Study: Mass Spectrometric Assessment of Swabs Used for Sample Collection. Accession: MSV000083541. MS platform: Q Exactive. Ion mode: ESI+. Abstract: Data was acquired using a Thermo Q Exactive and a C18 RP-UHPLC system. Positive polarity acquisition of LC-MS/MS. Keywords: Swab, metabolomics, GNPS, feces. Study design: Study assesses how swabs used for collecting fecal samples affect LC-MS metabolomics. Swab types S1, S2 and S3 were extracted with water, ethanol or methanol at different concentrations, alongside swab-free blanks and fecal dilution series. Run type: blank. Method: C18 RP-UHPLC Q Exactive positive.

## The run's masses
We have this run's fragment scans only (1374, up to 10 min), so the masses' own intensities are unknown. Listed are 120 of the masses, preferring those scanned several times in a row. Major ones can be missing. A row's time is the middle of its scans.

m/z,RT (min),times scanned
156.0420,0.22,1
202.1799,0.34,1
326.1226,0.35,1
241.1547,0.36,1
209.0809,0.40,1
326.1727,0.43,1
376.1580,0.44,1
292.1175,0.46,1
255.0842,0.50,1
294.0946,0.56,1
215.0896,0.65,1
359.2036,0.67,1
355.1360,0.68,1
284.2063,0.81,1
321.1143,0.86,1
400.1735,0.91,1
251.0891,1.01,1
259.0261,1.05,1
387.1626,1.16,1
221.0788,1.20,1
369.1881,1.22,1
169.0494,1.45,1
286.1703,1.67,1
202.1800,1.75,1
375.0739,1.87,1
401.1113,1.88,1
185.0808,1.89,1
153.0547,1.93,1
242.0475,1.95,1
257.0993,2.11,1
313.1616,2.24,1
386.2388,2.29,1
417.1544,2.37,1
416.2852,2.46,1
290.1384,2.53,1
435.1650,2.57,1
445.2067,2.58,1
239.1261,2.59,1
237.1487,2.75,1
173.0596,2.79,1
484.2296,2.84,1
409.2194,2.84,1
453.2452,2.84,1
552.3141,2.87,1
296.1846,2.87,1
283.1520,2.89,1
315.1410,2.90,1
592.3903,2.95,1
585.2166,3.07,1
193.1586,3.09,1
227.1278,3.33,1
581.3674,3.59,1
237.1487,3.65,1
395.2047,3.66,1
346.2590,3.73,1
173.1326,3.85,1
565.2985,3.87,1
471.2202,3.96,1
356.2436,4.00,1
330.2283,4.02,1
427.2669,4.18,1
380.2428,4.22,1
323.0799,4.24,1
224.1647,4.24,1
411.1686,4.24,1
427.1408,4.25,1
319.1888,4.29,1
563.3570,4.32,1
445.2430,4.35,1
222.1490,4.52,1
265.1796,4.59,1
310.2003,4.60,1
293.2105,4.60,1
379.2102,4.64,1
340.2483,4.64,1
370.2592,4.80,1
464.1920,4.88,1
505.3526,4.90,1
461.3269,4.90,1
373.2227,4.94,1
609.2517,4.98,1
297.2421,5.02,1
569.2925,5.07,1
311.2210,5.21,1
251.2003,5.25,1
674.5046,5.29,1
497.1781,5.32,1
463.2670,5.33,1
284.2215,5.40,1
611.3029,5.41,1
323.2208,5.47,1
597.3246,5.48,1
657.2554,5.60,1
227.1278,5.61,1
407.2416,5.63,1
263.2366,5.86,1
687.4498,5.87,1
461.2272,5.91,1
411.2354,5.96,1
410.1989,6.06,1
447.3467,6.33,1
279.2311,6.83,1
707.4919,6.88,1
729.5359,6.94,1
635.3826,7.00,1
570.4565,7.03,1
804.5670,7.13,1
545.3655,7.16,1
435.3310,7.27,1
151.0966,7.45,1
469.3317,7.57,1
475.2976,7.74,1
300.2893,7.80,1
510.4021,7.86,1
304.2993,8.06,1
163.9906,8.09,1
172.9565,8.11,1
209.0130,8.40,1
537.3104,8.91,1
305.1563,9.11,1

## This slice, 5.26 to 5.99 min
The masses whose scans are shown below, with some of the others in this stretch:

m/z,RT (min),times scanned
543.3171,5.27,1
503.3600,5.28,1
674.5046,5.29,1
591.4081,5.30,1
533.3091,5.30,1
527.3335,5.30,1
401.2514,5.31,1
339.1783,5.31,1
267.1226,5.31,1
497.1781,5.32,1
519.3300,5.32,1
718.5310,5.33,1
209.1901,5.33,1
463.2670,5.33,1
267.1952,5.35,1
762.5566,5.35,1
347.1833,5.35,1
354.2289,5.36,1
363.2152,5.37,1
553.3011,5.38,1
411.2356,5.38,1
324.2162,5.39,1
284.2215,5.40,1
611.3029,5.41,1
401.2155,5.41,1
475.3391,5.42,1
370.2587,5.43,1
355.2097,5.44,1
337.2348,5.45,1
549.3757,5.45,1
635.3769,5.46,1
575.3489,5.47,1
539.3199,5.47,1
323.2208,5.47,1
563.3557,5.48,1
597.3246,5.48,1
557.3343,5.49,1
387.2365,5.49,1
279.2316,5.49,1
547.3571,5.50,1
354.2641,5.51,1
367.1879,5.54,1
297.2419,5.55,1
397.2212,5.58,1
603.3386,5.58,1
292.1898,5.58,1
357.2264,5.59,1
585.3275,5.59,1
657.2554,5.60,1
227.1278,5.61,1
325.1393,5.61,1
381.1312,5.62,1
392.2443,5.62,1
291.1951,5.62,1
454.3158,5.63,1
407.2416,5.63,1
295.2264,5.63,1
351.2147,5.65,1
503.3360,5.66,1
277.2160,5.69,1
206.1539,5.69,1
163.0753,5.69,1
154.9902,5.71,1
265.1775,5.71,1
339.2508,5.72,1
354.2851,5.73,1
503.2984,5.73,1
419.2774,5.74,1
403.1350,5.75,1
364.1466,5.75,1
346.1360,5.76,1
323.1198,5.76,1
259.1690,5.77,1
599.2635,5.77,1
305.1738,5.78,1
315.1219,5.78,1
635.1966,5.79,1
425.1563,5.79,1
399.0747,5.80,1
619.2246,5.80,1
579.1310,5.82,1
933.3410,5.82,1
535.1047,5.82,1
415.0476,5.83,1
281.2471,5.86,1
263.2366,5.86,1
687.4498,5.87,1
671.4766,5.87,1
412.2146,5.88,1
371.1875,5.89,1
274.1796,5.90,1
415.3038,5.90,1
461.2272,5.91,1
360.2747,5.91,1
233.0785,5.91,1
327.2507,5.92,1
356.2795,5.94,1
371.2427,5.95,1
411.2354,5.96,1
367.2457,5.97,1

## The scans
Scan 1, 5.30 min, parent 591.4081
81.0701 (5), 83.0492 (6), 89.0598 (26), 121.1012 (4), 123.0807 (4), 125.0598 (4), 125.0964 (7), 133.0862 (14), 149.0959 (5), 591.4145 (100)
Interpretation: Fragments with one fitting formula: 149.0959 C10H13O+, 133.0862 C6H13O3+, 125.0964 C8H13O+, 125.0598 C7H9O2+, 123.0807 C8H11O+, 121.1012 C9H13+, 89.0598 C4H9O2+, 83.0492 C5H7O+, 81.0701 C6H9+. Candidate ion formulas, none certain: C31H59O10+ 0.14. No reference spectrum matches.

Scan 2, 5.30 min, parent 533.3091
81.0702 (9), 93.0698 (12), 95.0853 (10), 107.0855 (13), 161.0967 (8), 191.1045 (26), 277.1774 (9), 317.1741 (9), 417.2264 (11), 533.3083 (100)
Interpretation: Tentative composition C28H46NaO8+. This ion alone may not settle the call. (p = 0.77).
Fragment ions: m/z 81.0702 C6H9+; m/z 93.0698 C7H9+; m/z 95.0853 C7H11+; m/z 107.0855 C8H11+; m/z 161.0967 C11H13O+; m/z 191.1045 C10H16NaO2+; m/z 277.1774 C15H26NaO3+; m/z 317.1741 C19H25O4+; m/z 417.2264 C22H34NaO6+; m/z 533.3083 C28H46NaO8+ (precursor)

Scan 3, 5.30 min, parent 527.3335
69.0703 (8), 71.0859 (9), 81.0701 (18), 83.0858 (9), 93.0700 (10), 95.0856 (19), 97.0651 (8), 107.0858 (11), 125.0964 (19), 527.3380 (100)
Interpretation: Fragments with one fitting formula: 125.0964 C8H13O+, 107.0858 C8H11+, 97.0651 C6H9O+, 95.0856 C7H11+, 93.0700 C7H9+, 83.0858 C6H11+, 81.0701 C6H9+, 71.0859 C5H11+, 69.0703 C5H9+. Candidate ion formulas, none certain: C25H52O9P+ 0.24; C27H47N2O8+ 0.10; C30H48NaO6+ 0.08. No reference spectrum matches.

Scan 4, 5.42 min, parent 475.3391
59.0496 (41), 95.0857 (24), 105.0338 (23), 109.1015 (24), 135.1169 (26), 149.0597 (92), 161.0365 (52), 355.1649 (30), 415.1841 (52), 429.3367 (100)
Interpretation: Tentative composition C29H47O5+. (p = 0.76).
Fragment ions: m/z 59.0496 C3H7O+; m/z 95.0857 C7H11+; m/z 105.0338 C7H5O+; m/z 109.1015 C8H13+; m/z 135.1169 C10H15+; m/z 149.0597 C9H9O2+; m/z 429.3367 C28H45O3+ loss of CH2O2

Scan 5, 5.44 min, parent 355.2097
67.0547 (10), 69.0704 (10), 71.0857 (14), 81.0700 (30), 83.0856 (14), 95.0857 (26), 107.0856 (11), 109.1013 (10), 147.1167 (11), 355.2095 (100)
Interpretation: Fragments with one fitting formula: 147.1167 C11H15+, 109.1013 C8H13+, 107.0856 C8H11+, 95.0857 C7H11+, 83.0856 C6H11+, 81.0700 C6H9+, 71.0857 C5H11+, 69.0704 C5H9+, 67.0547 C5H7+. Formula: undetermined. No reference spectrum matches.

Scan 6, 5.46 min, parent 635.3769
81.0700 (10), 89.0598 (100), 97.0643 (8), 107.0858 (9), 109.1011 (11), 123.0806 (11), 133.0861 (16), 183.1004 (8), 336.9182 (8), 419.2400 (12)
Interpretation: Fragments with one fitting formula: 133.0861 C6H13O3+, 123.0806 C8H11O+, 109.1011 C8H13+, 107.0858 C8H11+, 89.0598 C4H9O2+, 81.0700 C6H9+. Formula: undetermined. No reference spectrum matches.

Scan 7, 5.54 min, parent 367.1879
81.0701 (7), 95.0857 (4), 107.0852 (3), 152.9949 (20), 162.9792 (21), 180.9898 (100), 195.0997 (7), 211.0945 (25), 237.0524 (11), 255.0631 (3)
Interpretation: Likely formula C16H31O7P ([M+H]+, ion C16H32O7P+). (p = 0.90). Likely class: Organic phosphonic acids and derivatives.
Fragment ions: m/z 81.0701 C6H9+; m/z 95.0857 C7H11+; m/z 152.9949 C3H6O5P+; m/z 162.9792 C4H4O5P+; m/z 180.9898 C4H6O6P+; m/z 237.0524 C8H14O6P+
Structure candidates for C16H31O7P [M+H]+, most likely first: CCCCOC(=O)CC(C(=O)O)P(=O)(OCCCC)OCCCC (in silico) 0.07; CCCCOC(=O)CC(C(=O)OCCCC)P(=O)(OCC)OCC (in silico) 0.05; none of these 0.88

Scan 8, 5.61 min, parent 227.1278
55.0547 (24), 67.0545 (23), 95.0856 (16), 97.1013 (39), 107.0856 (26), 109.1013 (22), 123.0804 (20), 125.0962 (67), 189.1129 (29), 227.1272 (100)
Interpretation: Composition C12H19O4+; not identified further. (p = 0.99).
Fragment ions: m/z 55.0547 C4H7+; m/z 67.0545 C5H7+; m/z 95.0856 C7H11+; m/z 97.1013 C7H13+; m/z 107.0856 C8H11+; m/z 109.1013 C8H13+; m/z 123.0804 C8H11O+; m/z 125.0962 C8H13O+; m/z 189.1129 C9H17O4+ loss of C3H2; m/z 227.1272 C12H19O4+ (precursor)

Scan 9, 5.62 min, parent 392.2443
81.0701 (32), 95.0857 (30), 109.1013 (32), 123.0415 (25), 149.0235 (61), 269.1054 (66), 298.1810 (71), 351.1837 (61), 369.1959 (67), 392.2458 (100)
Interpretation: Fragments with one fitting formula: 109.1013 C8H13+, 95.0857 C7H11+, 81.0701 C6H9+. Formula: undetermined. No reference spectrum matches.

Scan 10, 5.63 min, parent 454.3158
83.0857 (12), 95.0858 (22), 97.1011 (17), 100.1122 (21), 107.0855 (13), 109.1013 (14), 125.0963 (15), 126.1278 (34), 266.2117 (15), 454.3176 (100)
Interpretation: Tentative composition C25H44NO6+. (p = 0.77).
Fragment ions: m/z 83.0857 C6H11+; m/z 95.0858 C7H11+; m/z 97.1011 C7H13+; m/z 100.1122 C6H14N+; m/z 107.0855 C8H11+; m/z 109.1013 C8H13+; m/z 125.0963 C8H13O+; m/z 126.1278 C8H16N+; m/z 266.2117 C16H28NO2+; m/z 454.3176 C25H44NO6+ (precursor)

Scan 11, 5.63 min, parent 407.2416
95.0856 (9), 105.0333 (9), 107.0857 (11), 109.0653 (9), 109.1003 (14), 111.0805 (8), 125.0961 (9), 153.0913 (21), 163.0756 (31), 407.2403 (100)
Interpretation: Fragments with one fitting formula: 153.0913 C9H13O2+, 125.0961 C8H13O+, 111.0805 C7H11O+, 109.0653 C7H9O+, 107.0857 C8H11+, 95.0856 C7H11+. Formula: undetermined. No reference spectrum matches.

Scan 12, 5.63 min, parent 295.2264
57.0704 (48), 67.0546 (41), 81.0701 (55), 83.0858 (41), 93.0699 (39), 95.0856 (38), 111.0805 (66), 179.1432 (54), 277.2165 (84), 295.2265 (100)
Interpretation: Likely formula C18H30O3 ([M+H]+, ion C18H31O3+). (p = 0.84).
Fragment ions: m/z 57.0704 C4H9+; m/z 67.0546 C5H7+; m/z 81.0701 C6H9+; m/z 83.0858 C6H11+; m/z 93.0699 C7H9+; m/z 95.0856 C7H11+; m/z 111.0805 C7H11O+; m/z 179.1432 C12H19O+; m/z 277.2165 C18H29O2+ loss of H2O; m/z 295.2265 C18H31O3+ (precursor)

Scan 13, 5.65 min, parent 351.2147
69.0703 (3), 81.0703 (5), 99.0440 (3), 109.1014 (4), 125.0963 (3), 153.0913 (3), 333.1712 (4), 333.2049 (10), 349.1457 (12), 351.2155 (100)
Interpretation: Tentative composition C20H31O5+. A better scan would help confirm this. (p = 0.70).
Fragment ions: m/z 69.0703 C5H9+; m/z 81.0703 C6H9+; m/z 99.0440 C5H7O2+; m/z 109.1014 C8H13+; m/z 125.0963 C8H13O+; m/z 153.0913 C9H13O2+; m/z 333.2049 C20H29O4+ loss of H2O; m/z 351.2155 C20H31O5+ (precursor)

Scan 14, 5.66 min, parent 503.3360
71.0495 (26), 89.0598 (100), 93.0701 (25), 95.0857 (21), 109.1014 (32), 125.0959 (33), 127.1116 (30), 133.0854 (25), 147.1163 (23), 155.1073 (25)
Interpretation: Tentative composition C30H47O6+. (p = 0.84).
Fragment ions: m/z 71.0495 C4H7O+; m/z 93.0701 C7H9+; m/z 95.0857 C7H11+; m/z 109.1014 C8H13+; m/z 125.0959 C8H13O+; m/z 127.1116 C8H15O+; m/z 147.1163 C11H15+; m/z 155.1073 C9H15O2+

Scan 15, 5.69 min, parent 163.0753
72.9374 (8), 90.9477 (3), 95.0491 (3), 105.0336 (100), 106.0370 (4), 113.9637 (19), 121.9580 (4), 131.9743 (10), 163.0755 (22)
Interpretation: Composition C10H11O2+; not identified further. (p = 0.92).
Fragment ions: m/z 105.0336 C7H5O+ loss of C3H6O; m/z 163.0755 C10H11O2+ (precursor)

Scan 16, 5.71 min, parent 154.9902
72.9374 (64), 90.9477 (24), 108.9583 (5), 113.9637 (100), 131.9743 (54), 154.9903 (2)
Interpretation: Likely inorganic or metal-containing ion. (p = 0.80)

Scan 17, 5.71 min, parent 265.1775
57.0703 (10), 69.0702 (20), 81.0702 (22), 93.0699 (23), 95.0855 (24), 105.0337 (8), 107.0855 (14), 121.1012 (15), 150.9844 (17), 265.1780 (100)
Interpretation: Tentative composition C14H26NaO3+. This ion alone may not settle the call. (p = 0.72).
Fragment ions: m/z 57.0703 C4H9+; m/z 69.0702 C5H9+; m/z 81.0702 C6H9+; m/z 93.0699 C7H9+; m/z 95.0855 C7H11+; m/z 107.0855 C8H11+; m/z 121.1012 C9H13+; m/z 265.1780 C14H26NaO3+ (precursor)

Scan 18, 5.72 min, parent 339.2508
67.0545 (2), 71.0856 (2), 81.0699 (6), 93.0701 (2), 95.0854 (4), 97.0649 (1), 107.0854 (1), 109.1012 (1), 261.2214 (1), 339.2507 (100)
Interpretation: Fragments with one fitting formula: 109.1012 C8H13+, 107.0854 C8H11+, 97.0649 C6H9O+, 95.0854 C7H11+, 93.0701 C7H9+, 81.0699 C6H9+, 71.0856 C5H11+, 67.0545 C5H7+. Candidate ion formulas, none certain: C18H36NaO4+ 0.10. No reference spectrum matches.

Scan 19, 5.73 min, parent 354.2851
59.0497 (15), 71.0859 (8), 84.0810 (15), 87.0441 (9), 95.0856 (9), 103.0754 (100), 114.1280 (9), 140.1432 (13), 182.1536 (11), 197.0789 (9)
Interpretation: Likely formula C17H36O6 ([M+NH4]+, ion C17H40NO6+). A better scan would help confirm this. (p = 0.75).
Fragment ions: m/z 59.0497 C3H7O+; m/z 71.0859 C5H11+; m/z 87.0441 C4H7O2+; m/z 95.0856 C7H11+; m/z 103.0754 C5H11O2+; m/z 182.1536 C11H20NO+
Structure candidates for C17H36O6 [M+NH4]+, most likely first: CCCCOCCOCCOCOCCOCCOCCCC 0.30; none of these 0.70

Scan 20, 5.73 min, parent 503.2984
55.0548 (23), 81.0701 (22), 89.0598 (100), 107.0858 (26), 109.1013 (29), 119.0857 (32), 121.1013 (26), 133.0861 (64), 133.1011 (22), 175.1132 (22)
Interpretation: Fragments with one fitting formula: 133.1011 C10H13+, 133.0861 C6H13O3+, 121.1013 C9H13+, 119.0857 C9H11+, 109.1013 C8H13+, 107.0858 C8H11+, 89.0598 C4H9O2+, 81.0701 C6H9+, 55.0548 C4H7+. Candidate ion formulas, none certain: C29H43O7+ 0.16. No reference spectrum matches.

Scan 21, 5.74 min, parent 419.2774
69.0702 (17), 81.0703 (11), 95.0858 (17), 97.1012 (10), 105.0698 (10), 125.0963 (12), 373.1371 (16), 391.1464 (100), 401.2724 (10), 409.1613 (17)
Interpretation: Fragments with one fitting formula: 125.0963 C8H13O+, 105.0698 C8H9+, 97.1012 C7H13+, 95.0858 C7H11+, 81.0703 C6H9+, 69.0702 C5H9+. Formula: undetermined. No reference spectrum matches.

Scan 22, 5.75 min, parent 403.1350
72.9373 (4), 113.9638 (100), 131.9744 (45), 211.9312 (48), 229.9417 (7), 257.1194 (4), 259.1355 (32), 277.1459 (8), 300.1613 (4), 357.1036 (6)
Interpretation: Reads as iron adduct ion (FeC16H31N2O4S+). (p = 0.83)

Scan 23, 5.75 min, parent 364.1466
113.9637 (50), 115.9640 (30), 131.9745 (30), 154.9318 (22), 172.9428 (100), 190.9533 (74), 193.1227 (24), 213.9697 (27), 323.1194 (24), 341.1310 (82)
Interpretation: Formula: undetermined. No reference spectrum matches.

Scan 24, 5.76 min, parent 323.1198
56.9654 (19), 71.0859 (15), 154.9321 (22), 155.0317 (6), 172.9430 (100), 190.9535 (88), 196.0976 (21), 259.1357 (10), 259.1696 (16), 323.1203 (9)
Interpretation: Fragments with one fitting formula: 71.0859 C5H11+. Formula: undetermined. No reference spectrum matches.

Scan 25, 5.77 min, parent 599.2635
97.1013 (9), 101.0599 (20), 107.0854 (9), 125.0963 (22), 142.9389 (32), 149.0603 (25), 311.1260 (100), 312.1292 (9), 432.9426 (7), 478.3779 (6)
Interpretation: Fragments with one fitting formula: 125.0963 C8H13O+, 107.0854 C8H11+, 101.0599 C5H9O2+, 97.1013 C7H13+. Formula: undetermined. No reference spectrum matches.

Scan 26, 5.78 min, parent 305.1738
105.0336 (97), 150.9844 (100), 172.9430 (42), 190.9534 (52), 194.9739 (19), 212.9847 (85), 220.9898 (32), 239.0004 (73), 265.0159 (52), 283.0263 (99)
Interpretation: Formula: undetermined. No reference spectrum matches.

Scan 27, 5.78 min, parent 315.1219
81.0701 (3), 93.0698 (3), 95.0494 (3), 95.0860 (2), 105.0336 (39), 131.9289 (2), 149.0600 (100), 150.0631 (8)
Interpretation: Tentatively Diethylene glycol dibenzoate, O=C(OCCOCCOC(=O)c1ccccc1)c1ccccc1 (C18H18O5, [M+H]+). (p = 0.59).
Fragment ions: m/z 105.0336 C7H5O+; m/z 149.0600 C9H9O2+
Structure candidates for C18H18O5 [M+H]+, most likely first: Diethylene glycol dibenzoate, O=C(OCCOCCOC(=O)c1ccccc1)c1ccccc1 0.59; none of these 0.41

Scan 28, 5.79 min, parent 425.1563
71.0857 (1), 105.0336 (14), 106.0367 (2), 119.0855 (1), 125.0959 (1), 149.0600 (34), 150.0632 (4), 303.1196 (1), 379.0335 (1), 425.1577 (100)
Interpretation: Tentatively 2-[2-[2-(2-benzoyloxyethoxy)ethoxy]ethoxy]ethyl benzoate, O=C(OCCOCCOCCOCCOC(=O)c1ccccc1)c1ccccc1 (C22H26O7, [M+Na]+). (p = 0.55).
Fragment ions: m/z 105.0336 C7H5O+; m/z 149.0600 C9H9O2+; m/z 425.1577 C22H26NaO7+ (precursor)
Structure candidates for C22H26O7 [M+Na]+, most likely first: 2-[2-[2-(2-benzoyloxyethoxy)ethoxy]ethoxy]ethyl benzoate, O=C(OCCOCCOCCOCCOC(=O)c1ccccc1)c1ccccc1 0.55; none of these 0.45

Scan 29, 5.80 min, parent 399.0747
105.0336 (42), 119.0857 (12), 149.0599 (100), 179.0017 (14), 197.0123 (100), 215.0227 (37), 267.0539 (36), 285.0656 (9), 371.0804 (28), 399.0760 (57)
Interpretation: Precursor loses CO to 371.0804. Fragments with one fitting formula: 119.0857 C9H11+. Formula: undetermined. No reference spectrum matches.

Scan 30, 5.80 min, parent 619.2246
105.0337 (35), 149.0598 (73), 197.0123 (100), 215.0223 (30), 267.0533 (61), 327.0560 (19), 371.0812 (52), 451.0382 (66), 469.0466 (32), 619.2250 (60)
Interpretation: Formula: undetermined. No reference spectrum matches.

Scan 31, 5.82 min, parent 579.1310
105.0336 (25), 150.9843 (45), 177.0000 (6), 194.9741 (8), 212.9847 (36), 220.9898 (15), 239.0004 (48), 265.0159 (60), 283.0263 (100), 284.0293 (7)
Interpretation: Candidate ion formulas, none certain: C30H27O10S+ 0.56. The first would be C30H26O10S as [M+H]+. Assuming C30H27O10S+: fragment formulas: 283.0263 C12H11O6S+, 265.0159 C12H9O5S+, 239.0004 C10H7O5S+, 212.9847 C8H5O5S+, 177.0000 C9H5O2S+, 105.0336 C7H5O+. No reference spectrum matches.

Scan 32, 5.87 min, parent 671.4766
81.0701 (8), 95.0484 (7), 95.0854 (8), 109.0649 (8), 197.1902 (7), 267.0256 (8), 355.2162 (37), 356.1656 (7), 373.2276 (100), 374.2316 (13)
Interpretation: Fragments with one fitting formula: 109.0649 C7H9O+, 95.0854 C7H11+, 81.0701 C6H9+. Formula: undetermined. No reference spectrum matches.

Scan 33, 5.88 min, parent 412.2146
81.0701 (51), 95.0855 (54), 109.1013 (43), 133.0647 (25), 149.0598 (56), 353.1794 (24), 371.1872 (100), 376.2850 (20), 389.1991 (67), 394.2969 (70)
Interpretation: Fragments with one fitting formula: 109.1013 C8H13+, 95.0855 C7H11+, 81.0701 C6H9+. Formula: undetermined. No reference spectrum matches.

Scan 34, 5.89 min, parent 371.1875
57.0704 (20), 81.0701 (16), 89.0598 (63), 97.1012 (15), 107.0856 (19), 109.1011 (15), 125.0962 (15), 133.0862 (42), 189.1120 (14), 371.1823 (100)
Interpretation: Fragments with one fitting formula: 133.0862 C6H13O3+, 125.0962 C8H13O+, 109.1011 C8H13+, 107.0856 C8H11+, 97.1012 C7H13+, 89.0598 C4H9O2+, 81.0701 C6H9+, 57.0704 C4H9+. Formula: undetermined. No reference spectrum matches.

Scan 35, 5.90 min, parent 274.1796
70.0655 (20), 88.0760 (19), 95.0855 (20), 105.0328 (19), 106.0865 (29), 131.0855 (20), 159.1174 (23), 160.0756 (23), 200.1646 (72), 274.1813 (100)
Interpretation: Likely formula C17H23NO2 ([M+H]+, ion C17H24NO2+). (p = 0.84).
Fragment ions: m/z 70.0655 C4H8N+; m/z 88.0760 C4H10NO+; m/z 95.0855 C7H11+; m/z 105.0328 C7H5O+; m/z 106.0865 C4H12NO2+; m/z 131.0855 C10H11+; m/z 159.1174 C12H15+; m/z 160.0756 C10H10NO+; m/z 274.1813 C17H24NO2+ (precursor)

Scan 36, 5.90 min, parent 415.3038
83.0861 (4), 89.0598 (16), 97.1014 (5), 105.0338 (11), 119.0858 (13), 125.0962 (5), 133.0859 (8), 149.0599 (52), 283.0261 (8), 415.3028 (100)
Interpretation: Fragments with one fitting formula: 133.0859 C6H13O3+, 125.0962 C8H13O+, 119.0858 C9H11+, 97.1014 C7H13+, 89.0598 C4H9O2+, 83.0861 C6H11+. Candidate ion formulas, none certain: C23H43O6+ 0.25. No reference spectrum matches.

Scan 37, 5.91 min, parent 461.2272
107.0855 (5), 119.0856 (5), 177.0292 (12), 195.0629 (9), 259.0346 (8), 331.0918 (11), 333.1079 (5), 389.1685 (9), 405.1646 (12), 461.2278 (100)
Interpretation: Tentative composition C20H39NaO8P+. This ion alone may not settle the call. (p = 0.70).
Fragment ions: m/z 107.0855 C8H11+; m/z 119.0856 C9H11+; m/z 177.0292 C4H11NaO4P+; m/z 195.0629 C8H12NaO4+; m/z 259.0346 C8H13NaO6P+; m/z 331.0918 C12H21NaO7P+; m/z 333.1079 C12H23NaO7P+; m/z 405.1646 C16H31NaO8P+ loss of C4H8; m/z 461.2278 C20H39NaO8P+ (precursor)

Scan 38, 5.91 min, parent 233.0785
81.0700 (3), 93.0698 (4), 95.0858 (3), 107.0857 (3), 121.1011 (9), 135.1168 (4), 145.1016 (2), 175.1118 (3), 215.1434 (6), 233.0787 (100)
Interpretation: Likely formula C11H14O4 ([M+Na]+, ion C11H14NaO4+). (p = 0.89).
Fragment ions: m/z 81.0700 C6H9+; m/z 93.0698 C7H9+; m/z 95.0858 C7H11+; m/z 107.0857 C8H11+; m/z 121.1011 C9H13+; m/z 233.0787 C11H14NaO4+ (precursor)

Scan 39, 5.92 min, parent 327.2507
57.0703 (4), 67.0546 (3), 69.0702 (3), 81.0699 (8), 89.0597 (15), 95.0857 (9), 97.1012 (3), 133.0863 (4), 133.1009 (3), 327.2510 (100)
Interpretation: Fragments with one fitting formula: 133.0863 C6H13O3+, 97.1012 C7H13+, 95.0857 C7H11+, 89.0597 C4H9O2+, 81.0699 C6H9+, 69.0702 C5H9+, 67.0546 C5H7+, 57.0703 C4H9+. Formula: undetermined. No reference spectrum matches.

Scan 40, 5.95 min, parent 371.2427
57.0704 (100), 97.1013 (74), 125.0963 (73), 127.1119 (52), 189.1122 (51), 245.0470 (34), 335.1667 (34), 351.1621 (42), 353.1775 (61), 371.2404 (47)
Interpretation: Tentative composition C20H35O6+. (p = 0.88).
Fragment ions: m/z 57.0704 C4H9+; m/z 97.1013 C7H13+; m/z 125.0963 C8H13O+; m/z 127.1119 C8H15O+; m/z 189.1122 C9H17O4+; m/z 371.2404 C20H35O6+ (precursor)

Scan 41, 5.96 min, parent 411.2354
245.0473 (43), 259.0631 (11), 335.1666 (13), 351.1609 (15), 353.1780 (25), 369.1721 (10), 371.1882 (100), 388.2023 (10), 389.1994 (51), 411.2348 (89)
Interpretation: Tentative composition C20H36NaO7+. A better scan would help confirm this. Some main peaks are unassigned, so the spectrum may be mixed.

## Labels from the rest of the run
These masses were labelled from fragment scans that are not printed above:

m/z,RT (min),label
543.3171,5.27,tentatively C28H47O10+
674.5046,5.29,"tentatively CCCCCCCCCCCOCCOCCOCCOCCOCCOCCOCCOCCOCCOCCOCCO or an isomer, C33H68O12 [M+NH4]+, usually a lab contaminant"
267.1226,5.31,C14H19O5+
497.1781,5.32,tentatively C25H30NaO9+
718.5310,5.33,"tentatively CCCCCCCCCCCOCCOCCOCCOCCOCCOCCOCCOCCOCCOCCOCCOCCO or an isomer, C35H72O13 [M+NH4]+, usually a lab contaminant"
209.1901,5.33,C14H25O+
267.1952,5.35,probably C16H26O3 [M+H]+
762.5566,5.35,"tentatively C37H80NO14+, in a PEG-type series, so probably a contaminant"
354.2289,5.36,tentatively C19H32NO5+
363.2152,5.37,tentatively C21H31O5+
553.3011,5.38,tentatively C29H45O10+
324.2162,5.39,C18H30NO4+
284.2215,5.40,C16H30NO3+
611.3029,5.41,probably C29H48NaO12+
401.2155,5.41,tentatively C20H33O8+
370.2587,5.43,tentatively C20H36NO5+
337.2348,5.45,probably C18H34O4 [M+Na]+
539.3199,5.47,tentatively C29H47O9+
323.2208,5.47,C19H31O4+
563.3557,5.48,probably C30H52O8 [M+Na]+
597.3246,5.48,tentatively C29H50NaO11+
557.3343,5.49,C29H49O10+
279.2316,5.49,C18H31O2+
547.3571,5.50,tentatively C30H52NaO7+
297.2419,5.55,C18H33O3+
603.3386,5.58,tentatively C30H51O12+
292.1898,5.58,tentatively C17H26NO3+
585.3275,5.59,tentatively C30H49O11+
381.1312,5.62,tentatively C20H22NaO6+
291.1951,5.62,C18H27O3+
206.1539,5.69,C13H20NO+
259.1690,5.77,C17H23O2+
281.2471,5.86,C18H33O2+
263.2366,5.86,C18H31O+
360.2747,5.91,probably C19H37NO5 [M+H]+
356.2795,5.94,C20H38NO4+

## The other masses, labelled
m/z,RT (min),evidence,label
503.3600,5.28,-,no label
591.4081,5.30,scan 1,no label
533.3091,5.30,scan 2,tentatively C28H46NaO8+
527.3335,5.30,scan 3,no label
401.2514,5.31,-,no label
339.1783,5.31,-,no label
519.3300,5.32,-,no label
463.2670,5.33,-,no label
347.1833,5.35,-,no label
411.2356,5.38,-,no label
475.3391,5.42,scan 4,tentatively C29H47O5+
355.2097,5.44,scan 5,no label
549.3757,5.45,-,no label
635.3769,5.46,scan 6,no label
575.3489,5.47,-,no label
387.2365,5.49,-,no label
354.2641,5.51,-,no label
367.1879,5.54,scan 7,probably C16H31O7P [M+H]+
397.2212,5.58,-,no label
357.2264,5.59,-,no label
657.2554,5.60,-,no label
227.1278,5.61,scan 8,C12H19O4+
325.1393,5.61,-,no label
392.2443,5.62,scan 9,no label
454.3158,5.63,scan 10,tentatively C25H44NO6+
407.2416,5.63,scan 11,no label
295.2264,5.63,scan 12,probably C18H30O3 [M+H]+
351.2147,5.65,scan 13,tentatively C20H31O5+
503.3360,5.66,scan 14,tentatively C30H47O6+
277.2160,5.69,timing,probably [M+H-H2O]+ of the molecule that gives 295.2264 (C18H30O3)
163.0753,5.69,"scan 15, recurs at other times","C10H11O2+ (perhaps background, or a peak's tail)"
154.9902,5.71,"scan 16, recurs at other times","probably an inorganic or metal-containing ion (perhaps background, or a peak's tail)"
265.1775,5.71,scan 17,tentatively C14H26NaO3+
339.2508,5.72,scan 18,no label
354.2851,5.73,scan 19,probably C17H36O6 [M+NH4]+
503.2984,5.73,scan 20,no label
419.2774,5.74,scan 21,no label
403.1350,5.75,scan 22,probably an iron adduct ion
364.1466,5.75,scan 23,no label
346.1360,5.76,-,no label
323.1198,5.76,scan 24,no label
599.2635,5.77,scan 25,no label
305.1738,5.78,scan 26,no label
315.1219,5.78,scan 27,"tentatively Diethylene glycol dibenzoate, C18H18O5 [M+H]+, usually a lab contaminant"
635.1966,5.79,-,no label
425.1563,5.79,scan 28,"tentatively 2-[2-[2-(2-benzoyloxyethoxy)ethoxy]ethoxy]ethyl benzoate, C22H26O7 [M+Na]+, usually a lab contaminant"
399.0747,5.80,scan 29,no label
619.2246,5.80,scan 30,no label
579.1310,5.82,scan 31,no label
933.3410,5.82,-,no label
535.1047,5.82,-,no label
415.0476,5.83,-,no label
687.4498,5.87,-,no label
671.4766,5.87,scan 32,no label
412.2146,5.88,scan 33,no label
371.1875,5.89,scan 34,no label
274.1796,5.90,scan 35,probably C17H23NO2 [M+H]+
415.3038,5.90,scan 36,no label
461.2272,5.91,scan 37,tentatively C20H39NaO8P+
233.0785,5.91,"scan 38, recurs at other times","probably C11H14O4 [M+Na]+ (perhaps background, or a peak's tail)"
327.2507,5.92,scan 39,no label
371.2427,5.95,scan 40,tentatively C20H35O6+
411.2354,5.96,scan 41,tentatively C20H36NaO7+ (the spectrum may be mixed)
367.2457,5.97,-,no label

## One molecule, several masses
- At 5.63 min, 2 masses probably come from one molecule, C18H30O3: 295.2264 [M+H]+ and 277.2160 [M+H-H2O]+.